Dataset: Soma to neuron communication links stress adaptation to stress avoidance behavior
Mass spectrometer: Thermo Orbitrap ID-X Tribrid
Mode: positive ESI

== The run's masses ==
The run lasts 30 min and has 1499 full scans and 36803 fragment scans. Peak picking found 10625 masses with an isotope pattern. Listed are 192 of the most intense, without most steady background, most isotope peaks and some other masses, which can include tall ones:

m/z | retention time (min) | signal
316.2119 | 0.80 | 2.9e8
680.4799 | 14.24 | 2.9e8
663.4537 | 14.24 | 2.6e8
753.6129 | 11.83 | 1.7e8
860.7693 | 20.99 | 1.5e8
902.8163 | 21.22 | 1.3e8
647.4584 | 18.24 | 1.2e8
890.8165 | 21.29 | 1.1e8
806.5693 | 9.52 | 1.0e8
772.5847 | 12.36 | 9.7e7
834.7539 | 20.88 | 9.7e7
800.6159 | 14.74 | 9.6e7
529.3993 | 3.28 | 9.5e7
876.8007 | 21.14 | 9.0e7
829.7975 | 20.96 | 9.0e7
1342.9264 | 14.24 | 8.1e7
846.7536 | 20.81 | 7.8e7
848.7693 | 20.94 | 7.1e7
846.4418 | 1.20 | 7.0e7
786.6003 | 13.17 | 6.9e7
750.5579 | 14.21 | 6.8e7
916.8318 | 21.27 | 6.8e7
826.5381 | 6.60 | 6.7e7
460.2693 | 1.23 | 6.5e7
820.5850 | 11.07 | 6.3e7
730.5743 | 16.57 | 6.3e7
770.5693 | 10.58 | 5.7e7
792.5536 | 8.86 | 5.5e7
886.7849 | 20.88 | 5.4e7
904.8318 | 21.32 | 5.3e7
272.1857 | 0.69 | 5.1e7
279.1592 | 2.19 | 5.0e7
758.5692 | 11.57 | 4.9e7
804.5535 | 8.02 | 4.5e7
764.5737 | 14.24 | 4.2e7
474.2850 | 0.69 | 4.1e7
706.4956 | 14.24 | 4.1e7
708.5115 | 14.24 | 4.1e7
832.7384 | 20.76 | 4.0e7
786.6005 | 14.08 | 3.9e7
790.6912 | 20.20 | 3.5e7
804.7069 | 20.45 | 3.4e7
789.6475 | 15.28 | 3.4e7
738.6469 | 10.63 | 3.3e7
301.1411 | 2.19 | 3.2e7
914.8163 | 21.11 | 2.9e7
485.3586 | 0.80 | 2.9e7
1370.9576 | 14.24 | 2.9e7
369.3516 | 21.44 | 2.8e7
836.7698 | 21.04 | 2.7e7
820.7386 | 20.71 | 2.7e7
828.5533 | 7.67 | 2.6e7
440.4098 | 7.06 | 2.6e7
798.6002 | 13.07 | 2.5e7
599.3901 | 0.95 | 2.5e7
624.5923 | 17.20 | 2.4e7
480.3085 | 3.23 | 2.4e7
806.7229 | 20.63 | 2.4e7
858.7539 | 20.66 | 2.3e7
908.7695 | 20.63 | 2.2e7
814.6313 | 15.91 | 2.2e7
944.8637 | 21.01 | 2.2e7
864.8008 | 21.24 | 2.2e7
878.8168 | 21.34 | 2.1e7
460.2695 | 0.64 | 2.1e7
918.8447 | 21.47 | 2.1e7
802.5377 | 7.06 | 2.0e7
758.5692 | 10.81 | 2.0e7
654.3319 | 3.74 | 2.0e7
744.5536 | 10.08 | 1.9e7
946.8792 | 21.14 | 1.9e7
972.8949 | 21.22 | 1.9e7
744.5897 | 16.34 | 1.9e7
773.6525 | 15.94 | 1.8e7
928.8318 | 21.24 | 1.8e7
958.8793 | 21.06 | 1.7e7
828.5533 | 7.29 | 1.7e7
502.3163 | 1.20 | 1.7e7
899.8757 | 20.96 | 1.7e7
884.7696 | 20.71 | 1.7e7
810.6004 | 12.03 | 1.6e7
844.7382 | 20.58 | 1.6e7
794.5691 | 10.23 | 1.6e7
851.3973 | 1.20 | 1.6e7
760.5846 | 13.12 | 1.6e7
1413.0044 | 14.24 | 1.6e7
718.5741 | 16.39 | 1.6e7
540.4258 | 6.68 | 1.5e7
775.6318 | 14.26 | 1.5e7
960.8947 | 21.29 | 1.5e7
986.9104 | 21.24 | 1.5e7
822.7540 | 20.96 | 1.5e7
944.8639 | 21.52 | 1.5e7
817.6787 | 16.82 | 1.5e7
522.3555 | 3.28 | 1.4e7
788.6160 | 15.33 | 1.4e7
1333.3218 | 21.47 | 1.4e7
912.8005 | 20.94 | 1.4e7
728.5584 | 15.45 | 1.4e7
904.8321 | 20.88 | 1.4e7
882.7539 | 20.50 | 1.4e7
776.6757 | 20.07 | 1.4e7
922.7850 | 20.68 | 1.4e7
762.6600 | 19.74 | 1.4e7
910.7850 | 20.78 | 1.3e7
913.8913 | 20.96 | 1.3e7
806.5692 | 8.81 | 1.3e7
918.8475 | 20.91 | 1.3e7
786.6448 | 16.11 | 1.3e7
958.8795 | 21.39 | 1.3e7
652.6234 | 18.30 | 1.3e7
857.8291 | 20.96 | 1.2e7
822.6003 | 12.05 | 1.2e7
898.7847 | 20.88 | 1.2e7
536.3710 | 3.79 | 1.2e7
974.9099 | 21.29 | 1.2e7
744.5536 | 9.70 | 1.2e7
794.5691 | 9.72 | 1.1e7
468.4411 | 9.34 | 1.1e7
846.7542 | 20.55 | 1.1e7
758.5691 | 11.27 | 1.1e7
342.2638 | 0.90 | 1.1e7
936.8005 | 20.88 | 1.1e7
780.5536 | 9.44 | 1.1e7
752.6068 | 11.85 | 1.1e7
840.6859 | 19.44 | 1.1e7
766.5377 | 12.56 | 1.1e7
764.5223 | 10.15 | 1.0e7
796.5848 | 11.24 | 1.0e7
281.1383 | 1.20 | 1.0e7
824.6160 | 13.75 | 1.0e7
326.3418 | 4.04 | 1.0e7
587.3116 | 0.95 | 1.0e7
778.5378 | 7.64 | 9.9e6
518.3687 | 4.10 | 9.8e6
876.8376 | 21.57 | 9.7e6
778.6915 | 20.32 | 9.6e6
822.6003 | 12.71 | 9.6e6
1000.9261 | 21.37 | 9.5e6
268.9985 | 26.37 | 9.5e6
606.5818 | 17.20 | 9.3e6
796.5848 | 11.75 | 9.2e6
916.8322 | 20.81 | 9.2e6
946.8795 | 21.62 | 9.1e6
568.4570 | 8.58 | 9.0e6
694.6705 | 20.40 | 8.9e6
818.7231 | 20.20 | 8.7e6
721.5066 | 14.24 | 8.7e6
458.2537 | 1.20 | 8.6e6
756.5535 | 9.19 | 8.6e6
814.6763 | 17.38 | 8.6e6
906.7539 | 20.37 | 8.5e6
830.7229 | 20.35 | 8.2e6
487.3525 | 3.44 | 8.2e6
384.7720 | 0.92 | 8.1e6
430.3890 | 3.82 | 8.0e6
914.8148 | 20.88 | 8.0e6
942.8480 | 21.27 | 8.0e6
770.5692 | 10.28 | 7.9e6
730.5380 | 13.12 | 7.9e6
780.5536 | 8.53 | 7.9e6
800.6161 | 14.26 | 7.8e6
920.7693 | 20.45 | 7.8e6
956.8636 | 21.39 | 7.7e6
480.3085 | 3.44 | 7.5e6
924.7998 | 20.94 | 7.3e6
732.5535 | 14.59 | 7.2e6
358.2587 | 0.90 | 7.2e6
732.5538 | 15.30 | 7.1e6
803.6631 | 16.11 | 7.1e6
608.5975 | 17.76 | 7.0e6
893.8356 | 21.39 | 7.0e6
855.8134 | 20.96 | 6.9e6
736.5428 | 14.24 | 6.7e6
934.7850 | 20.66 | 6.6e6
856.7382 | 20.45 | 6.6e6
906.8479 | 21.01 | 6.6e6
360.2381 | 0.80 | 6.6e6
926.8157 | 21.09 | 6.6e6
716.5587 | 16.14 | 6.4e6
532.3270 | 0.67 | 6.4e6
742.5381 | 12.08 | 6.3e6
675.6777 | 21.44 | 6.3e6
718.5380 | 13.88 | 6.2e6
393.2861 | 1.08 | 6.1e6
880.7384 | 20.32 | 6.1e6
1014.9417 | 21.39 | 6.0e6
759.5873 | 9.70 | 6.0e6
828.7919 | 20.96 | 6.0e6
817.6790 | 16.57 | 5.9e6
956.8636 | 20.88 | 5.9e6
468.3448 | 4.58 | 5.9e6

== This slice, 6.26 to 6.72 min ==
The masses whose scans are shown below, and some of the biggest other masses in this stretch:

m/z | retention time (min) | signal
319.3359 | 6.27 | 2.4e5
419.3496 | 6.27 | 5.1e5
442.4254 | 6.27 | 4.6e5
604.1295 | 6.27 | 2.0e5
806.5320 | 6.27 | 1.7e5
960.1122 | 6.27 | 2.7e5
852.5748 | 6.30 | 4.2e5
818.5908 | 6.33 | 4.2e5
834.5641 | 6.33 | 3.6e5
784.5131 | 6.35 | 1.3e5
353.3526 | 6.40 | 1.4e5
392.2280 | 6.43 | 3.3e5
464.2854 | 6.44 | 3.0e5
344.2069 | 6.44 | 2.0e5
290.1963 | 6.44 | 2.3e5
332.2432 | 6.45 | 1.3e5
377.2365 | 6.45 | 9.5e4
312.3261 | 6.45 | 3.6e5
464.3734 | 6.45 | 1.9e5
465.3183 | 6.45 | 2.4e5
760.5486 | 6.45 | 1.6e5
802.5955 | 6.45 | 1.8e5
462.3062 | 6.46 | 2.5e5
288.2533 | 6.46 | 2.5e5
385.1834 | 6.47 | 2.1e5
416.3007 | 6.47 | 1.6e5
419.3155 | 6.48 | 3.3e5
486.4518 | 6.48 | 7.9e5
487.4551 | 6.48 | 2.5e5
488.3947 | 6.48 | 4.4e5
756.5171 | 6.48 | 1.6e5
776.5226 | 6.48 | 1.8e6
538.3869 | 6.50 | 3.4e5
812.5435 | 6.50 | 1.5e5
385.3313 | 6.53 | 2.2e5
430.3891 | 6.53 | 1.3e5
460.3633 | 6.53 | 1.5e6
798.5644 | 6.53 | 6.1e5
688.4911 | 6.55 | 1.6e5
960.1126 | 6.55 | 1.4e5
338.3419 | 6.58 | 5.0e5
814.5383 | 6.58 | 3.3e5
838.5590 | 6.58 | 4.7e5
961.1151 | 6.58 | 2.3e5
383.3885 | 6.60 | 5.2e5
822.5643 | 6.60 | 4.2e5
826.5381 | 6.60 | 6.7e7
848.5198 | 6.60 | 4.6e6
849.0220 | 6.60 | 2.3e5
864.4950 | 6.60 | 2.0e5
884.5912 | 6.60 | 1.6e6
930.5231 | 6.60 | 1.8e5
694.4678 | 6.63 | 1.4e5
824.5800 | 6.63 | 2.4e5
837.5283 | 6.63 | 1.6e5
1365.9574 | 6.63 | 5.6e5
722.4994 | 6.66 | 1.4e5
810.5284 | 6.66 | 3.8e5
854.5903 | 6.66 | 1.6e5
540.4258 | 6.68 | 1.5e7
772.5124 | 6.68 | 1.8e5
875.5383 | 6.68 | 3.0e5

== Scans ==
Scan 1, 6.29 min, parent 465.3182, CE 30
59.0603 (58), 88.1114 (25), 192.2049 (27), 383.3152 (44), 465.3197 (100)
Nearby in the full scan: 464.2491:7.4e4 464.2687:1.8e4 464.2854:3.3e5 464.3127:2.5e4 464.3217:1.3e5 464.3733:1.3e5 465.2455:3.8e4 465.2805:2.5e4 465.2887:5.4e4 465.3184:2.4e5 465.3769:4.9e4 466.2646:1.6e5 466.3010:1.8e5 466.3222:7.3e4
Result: Composition C25H46NaO6+; not identified further. Another ion of the same compound would help confirm this.

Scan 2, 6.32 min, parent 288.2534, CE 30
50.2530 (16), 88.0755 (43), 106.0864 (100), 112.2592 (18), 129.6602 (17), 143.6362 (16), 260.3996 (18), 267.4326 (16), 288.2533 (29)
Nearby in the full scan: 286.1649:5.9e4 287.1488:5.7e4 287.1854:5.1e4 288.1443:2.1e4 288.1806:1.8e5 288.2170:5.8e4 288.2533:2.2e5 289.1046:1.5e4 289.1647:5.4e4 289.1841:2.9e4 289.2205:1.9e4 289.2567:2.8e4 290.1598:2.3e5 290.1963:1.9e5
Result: Likely Lauryl diethanolamide, CCCCCCCCCCCC(=O)N(CCO)CCO or a close isomer (C16H33NO3, [M+H]+). Confidence 0.71. The spectrum may be mixed.
Ranked candidates for C16H33NO3 [M+H]+: Lauryl diethanolamide, CCCCCCCCCCCC(=O)N(CCO)CCO: 0.44; none of these: 0.56
Peak assignments: 88.0755 = C4H10NO+; 106.0864 = C4H12NO2+ (loss of C12H22O); 288.2533 = C16H34NO3+ precursor

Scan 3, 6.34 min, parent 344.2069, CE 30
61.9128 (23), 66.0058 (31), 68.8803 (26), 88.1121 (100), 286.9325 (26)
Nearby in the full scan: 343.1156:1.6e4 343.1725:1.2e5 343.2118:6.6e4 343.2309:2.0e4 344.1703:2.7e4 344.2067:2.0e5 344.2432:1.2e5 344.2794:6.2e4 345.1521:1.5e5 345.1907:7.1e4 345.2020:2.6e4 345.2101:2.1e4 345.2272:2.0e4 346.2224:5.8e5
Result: Tentative composition C17H30NO6+. Another ion of the same compound would help confirm this. Some main peaks are unassigned, so the spectrum may be mixed. The spectrum may be mixed.

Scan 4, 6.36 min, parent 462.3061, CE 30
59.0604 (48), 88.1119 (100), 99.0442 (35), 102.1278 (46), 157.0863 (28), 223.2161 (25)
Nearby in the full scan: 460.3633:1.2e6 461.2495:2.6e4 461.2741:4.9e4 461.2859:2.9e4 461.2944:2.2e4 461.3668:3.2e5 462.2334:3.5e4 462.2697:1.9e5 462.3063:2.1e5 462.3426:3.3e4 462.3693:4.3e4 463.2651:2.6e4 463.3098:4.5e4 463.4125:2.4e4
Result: Low-mass fragments fit 102.1278 C6H16N+, 99.0442 C5H7O2+, 88.1119 C5H14N+, 59.0604 C2H7N2+. The spectrum may be mixed.

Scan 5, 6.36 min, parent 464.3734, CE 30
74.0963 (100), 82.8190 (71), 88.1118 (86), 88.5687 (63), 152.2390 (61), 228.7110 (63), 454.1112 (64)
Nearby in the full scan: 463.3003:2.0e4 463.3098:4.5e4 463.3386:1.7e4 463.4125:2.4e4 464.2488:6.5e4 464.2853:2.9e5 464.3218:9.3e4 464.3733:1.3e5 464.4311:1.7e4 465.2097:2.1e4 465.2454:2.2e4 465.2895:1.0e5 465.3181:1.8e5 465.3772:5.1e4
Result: Composition C28H50NO4+; not identified further. Some main peaks are unassigned, so the spectrum may be mixed. The spectrum may be mixed.

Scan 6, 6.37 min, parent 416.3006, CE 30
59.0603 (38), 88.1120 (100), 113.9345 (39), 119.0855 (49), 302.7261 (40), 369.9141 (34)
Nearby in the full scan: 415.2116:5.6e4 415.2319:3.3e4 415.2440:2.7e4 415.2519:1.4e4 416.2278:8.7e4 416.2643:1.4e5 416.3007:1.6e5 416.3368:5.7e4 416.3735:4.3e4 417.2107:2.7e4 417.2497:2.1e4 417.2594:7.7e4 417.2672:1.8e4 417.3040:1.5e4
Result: Tentative composition C22H42NO6+. A better scan would help confirm this. Some main peaks are unassigned, so the spectrum may be mixed. The spectrum may be mixed.

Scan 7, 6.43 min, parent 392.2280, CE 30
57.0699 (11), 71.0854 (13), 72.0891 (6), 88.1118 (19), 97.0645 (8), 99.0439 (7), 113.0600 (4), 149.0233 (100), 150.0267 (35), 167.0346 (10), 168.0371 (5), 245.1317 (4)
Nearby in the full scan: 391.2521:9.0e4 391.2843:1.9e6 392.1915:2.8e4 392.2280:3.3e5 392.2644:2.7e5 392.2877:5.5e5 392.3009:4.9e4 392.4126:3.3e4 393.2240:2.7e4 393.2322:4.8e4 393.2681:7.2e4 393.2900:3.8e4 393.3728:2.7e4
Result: Tentative composition C18H34NO8+. Another ion of the same compound would help confirm this. Confidence 0.75. The spectrum may be mixed.
Peak assignments: 57.0699 = C4H9+; 71.0854 = C5H11+; 88.1118 = C5H14N+; 97.0645 = C6H9O+; 99.0439 = C5H7O2+; 113.0600 = C6H9O2+; 149.0233 = C8H5O3+; 167.0346 = C8H7O4+

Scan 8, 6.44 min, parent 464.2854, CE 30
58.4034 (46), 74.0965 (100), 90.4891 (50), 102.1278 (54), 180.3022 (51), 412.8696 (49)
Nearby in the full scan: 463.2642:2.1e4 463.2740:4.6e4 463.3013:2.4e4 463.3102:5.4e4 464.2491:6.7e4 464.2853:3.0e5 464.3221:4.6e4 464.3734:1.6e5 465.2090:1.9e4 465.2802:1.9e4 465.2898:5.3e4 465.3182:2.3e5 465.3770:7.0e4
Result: Tentative composition C22H42NO9+. Another ion of the same compound would help confirm this. Some main peaks are unassigned, so the spectrum may be mixed.

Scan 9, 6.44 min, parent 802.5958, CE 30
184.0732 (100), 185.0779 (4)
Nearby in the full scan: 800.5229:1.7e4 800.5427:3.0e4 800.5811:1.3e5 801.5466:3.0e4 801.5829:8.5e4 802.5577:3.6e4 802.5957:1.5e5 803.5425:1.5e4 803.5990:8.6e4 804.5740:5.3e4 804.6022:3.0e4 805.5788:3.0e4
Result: Lipid PC 36:2;O (C44H84NO9P, [M+H]+); chains and positions are not fixed. Confidence 0.92.
Peak assignments: 184.0732 = C5H15NO4P+

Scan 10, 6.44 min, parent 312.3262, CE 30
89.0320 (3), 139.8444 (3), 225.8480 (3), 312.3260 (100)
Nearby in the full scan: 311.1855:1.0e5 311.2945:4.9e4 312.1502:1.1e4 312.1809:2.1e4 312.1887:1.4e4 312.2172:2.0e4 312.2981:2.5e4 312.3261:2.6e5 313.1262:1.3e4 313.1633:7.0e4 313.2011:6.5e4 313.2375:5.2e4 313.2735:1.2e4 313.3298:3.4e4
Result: Tentative composition C20H42NO+. A better scan would help confirm this.

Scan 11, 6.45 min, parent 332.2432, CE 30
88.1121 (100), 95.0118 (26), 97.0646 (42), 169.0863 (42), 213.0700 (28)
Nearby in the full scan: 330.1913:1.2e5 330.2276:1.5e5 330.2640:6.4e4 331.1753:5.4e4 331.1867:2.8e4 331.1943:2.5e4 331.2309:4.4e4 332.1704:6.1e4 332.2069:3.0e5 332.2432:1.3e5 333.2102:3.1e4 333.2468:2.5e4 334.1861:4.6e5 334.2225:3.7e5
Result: Tentative composition C17H34NO5+. Confidence 0.86. The spectrum may be mixed.
Peak assignments: 88.1121 = C5H14N+; 95.0118 = C5H3O2+; 97.0646 = C6H9O+; 169.0863 = C9H13O3+

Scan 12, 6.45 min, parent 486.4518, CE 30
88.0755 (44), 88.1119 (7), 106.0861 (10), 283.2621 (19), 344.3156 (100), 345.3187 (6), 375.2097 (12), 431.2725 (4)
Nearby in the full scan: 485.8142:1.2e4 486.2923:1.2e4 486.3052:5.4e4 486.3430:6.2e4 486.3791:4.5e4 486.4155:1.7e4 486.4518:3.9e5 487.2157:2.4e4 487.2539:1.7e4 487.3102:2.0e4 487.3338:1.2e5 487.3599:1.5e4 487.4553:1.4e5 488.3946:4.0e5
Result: Tentative composition C29H60NO4+. Confidence 0.51.
Peak assignments: 88.0755 = C4H10NO+; 88.1119 = C5H14N+; 106.0861 = C4H12NO2+; 283.2621 = C18H35O2+; 344.3156 = C20H42NO3+ (loss of C9H18O)

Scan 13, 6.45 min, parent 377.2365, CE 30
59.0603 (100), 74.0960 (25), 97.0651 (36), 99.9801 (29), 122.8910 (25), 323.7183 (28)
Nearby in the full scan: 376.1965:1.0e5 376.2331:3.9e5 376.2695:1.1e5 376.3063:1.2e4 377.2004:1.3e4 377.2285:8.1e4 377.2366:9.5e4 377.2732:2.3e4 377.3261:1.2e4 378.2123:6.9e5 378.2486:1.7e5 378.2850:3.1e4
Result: Tentative composition C18H34NO7+. The selected precursor is its M+1 isotope peak. The spectrum may be mixed.

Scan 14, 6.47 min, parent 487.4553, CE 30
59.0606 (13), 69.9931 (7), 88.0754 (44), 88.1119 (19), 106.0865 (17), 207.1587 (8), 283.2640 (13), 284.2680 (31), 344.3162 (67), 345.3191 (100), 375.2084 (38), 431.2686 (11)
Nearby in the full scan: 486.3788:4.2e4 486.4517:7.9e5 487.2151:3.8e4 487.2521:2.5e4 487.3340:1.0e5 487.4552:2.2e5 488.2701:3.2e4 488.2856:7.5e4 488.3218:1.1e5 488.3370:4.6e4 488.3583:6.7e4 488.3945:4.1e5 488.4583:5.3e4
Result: Tentative composition C29H60NO4+. The selected precursor is its M+1 isotope peak. The spectrum may be mixed.

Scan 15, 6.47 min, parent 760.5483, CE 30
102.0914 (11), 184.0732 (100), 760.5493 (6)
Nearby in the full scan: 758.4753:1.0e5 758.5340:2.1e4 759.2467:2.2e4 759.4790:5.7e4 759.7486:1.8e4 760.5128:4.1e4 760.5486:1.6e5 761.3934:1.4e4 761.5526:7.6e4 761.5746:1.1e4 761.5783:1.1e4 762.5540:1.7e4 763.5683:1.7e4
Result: Ion C41H79NO9P+, likely [M+H]+ of C41H78NO9P; structure open. Confidence 0.86. Class: Glycerophospholipids.
Peak assignments: 102.0914 = C5H12NO+; 184.0732 = C5H15NO4P+; 760.5493 = C41H79NO9P+ precursor

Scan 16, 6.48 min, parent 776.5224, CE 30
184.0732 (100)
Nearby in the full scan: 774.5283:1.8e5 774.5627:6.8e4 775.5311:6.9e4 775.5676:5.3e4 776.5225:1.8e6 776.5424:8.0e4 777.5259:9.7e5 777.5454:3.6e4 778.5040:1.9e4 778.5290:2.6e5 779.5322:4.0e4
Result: Ion C44H75NO8P+, likely [M+H]+ of C44H74NO8P; structure open. Confidence 0.98. Class: Glycerophospholipids.
Peak assignments: 184.0732 = C5H15NO4P+

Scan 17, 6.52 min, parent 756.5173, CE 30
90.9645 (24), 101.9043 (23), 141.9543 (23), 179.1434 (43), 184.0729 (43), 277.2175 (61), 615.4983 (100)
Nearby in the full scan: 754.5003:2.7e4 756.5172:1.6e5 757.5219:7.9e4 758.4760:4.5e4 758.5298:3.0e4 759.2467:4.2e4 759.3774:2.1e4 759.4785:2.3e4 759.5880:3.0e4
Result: Composition C41H75NO9P+; not identified further. Confidence 0.97. Class: Glycerophospholipids.
Peak assignments: 179.1434 = C12H19O+; 184.0729 = C5H15NO4P+; 615.4983 = C39H67O5+ (loss of C2H8NO4P)

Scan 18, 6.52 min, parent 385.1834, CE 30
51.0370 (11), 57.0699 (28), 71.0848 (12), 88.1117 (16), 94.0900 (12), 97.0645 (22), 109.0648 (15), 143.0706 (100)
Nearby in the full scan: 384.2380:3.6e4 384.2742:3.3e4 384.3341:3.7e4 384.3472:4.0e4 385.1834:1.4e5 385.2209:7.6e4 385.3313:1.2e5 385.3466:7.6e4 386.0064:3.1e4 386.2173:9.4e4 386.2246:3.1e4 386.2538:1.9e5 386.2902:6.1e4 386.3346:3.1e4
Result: Low-mass fragments fit 109.0648 C7H9O+, 97.0645 C6H9O+, 88.1117 C5H14N+, 57.0699 C4H9+. The spectrum may be mixed.

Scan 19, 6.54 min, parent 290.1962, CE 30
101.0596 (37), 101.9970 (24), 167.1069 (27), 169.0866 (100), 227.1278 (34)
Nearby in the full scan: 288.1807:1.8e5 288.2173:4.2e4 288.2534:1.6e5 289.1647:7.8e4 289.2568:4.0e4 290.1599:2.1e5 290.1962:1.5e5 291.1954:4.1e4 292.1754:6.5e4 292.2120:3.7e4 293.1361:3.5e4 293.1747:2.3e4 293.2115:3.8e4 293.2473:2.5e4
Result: Tentative composition C14H28NO5+. A better scan would help confirm this. Some main peaks are unassigned, so the spectrum may be mixed. The spectrum may be mixed.

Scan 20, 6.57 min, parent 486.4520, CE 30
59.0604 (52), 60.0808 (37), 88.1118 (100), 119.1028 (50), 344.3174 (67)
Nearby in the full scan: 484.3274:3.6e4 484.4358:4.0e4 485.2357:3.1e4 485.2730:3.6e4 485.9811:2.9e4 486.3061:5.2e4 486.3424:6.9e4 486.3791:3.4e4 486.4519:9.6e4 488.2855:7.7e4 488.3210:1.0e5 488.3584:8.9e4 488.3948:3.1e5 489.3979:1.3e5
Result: Tentative composition C29H60NO4+. A better scan would help confirm this. The spectrum may be mixed.

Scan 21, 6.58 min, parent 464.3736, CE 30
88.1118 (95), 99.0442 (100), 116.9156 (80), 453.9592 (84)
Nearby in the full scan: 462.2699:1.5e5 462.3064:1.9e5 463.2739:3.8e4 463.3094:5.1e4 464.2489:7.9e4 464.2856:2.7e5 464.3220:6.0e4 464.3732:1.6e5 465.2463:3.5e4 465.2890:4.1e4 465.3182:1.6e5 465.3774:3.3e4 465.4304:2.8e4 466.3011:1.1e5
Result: Tentative composition C28H50NO4+. A better scan would help confirm this. Confidence 0.79. The spectrum may be mixed.
Peak assignments: 88.1118 = C5H14N+; 99.0442 = C5H7O2+

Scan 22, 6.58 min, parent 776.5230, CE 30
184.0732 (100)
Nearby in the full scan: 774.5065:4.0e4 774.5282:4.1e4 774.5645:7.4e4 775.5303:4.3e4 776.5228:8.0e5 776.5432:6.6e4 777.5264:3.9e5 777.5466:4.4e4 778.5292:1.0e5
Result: Ion C44H75NO8P+, likely [M+H]+ of C44H74NO8P; structure open. Confidence 0.98. Class: Glycerophospholipids.
Peak assignments: 184.0732 = C5H15NO4P+

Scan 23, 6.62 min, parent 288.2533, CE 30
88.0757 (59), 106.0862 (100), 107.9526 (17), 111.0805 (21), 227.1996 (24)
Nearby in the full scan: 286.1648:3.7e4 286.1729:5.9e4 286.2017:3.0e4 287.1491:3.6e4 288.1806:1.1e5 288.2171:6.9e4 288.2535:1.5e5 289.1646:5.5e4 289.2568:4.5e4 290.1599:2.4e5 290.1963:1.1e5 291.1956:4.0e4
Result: Lauryl diethanolamide, CCCCCCCCCCCC(=O)N(CCO)CCO or a close isomer (C16H33NO3, [M+H]+). Confidence 0.97. Class: Fatty Acyls.
Ranked candidates for C16H33NO3 [M+H]+: Lauryl diethanolamide, CCCCCCCCCCCC(=O)N(CCO)CCO: 0.16; none of these: 0.84
Peak assignments: 88.0757 = C4H10NO+; 106.0862 = C4H12NO2+ (loss of C12H22O); 111.0805 = C7H11O+; 227.1996 = C14H27O2+ (loss of C2H7NO)

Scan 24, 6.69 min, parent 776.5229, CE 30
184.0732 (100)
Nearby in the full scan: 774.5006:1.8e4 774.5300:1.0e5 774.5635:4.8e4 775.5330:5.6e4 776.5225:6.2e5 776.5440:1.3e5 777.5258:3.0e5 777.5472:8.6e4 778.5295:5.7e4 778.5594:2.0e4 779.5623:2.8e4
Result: Ion C44H75NO8P+, likely [M+H]+ of C44H74NO8P; structure open. Confidence 0.98. Class: Glycerophospholipids.
Peak assignments: 184.0732 = C5H15NO4P+

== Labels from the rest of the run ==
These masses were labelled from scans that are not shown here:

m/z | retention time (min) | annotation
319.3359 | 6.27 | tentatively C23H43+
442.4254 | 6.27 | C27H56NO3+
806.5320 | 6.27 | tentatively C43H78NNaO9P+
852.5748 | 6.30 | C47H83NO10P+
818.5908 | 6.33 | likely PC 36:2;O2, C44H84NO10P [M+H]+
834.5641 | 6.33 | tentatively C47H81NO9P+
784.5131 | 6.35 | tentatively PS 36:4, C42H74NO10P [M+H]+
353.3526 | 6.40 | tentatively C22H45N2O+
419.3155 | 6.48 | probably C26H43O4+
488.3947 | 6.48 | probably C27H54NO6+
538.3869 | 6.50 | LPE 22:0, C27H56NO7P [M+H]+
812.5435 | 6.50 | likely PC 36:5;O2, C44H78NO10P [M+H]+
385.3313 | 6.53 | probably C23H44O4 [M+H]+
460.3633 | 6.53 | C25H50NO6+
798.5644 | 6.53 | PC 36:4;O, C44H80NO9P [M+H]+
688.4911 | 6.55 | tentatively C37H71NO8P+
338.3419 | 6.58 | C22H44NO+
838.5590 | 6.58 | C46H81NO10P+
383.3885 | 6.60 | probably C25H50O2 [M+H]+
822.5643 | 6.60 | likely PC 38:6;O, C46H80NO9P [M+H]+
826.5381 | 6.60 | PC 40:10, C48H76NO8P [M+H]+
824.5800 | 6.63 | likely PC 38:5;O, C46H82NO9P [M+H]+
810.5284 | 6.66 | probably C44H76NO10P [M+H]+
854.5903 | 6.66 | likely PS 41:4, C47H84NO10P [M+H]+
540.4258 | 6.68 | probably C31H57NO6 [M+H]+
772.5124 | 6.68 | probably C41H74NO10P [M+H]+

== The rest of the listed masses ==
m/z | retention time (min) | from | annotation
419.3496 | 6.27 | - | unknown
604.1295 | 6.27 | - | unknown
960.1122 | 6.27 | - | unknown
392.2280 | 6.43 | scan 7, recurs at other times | tentatively C18H34NO8+ (the spectrum may be mixed) (perhaps background, or a peak's tail)
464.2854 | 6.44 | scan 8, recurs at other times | tentatively C22H42NO9+ (the spectrum may be mixed) (perhaps background, or a peak's tail)
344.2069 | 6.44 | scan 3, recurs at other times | tentatively C17H30NO6+ (the spectrum may be mixed) (perhaps background, or a peak's tail)
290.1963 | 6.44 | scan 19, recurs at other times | tentatively C14H28NO5+ (the spectrum may be mixed) (perhaps background, or a peak's tail)
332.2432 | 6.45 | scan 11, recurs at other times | tentatively C17H34NO5+ (the spectrum may be mixed) (perhaps background, or a peak's tail)
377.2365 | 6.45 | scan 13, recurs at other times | perhaps an isotope peak of C18H34NO7+ (perhaps background, or a peak's tail)
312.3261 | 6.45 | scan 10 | tentatively C20H42NO+
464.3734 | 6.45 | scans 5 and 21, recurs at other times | probably C28H50NO4+ (the spectrum may be mixed) (perhaps background, or a peak's tail)
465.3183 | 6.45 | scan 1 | probably C25H46NaO6+
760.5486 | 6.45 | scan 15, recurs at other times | probably C41H78NO9P [M+H]+ (perhaps background, or a peak's tail)
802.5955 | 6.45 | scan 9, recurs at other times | PC 36:2;O, C44H84NO9P [M+H]+ (perhaps background, or a peak's tail)
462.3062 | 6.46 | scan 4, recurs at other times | unknown (perhaps background, or a peak's tail)
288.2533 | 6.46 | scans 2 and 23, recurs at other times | likely Lauryl diethanolamide or an isomer, C16H33NO3 [M+H]+ (the spectrum may be mixed), usually a lab contaminant (perhaps background, or a peak's tail)
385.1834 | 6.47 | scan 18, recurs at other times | unknown (perhaps background, or a peak's tail)
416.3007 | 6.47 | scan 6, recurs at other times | tentatively C22H42NO6+ (the spectrum may be mixed) (perhaps background, or a peak's tail)
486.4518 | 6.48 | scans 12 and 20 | tentatively C29H60NO4+
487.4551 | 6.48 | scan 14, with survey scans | probably an isotope peak of 486.4518
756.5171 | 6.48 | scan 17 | C41H75NO9P+
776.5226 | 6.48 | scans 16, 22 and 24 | probably C44H74NO8P [M+H]+
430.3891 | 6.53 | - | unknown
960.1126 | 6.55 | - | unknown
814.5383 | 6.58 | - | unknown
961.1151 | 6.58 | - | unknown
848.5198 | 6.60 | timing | probably [M+Na]+ of the molecule that gives 826.5381 (PC 40:10)
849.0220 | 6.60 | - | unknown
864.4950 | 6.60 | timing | probably [M+K]+ of the molecule that gives 826.5381 (PC 40:10)
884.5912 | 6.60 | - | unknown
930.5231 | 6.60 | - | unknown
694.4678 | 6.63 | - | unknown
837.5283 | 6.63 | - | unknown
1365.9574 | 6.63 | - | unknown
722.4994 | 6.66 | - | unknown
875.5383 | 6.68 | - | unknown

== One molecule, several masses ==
- At 6.60 min, 3 masses probably come from one molecule, PC 40:10 (C48H76NO8P): 826.5381 [M+H]+, 848.5198 [M+Na]+ and 864.4950 [M+K]+.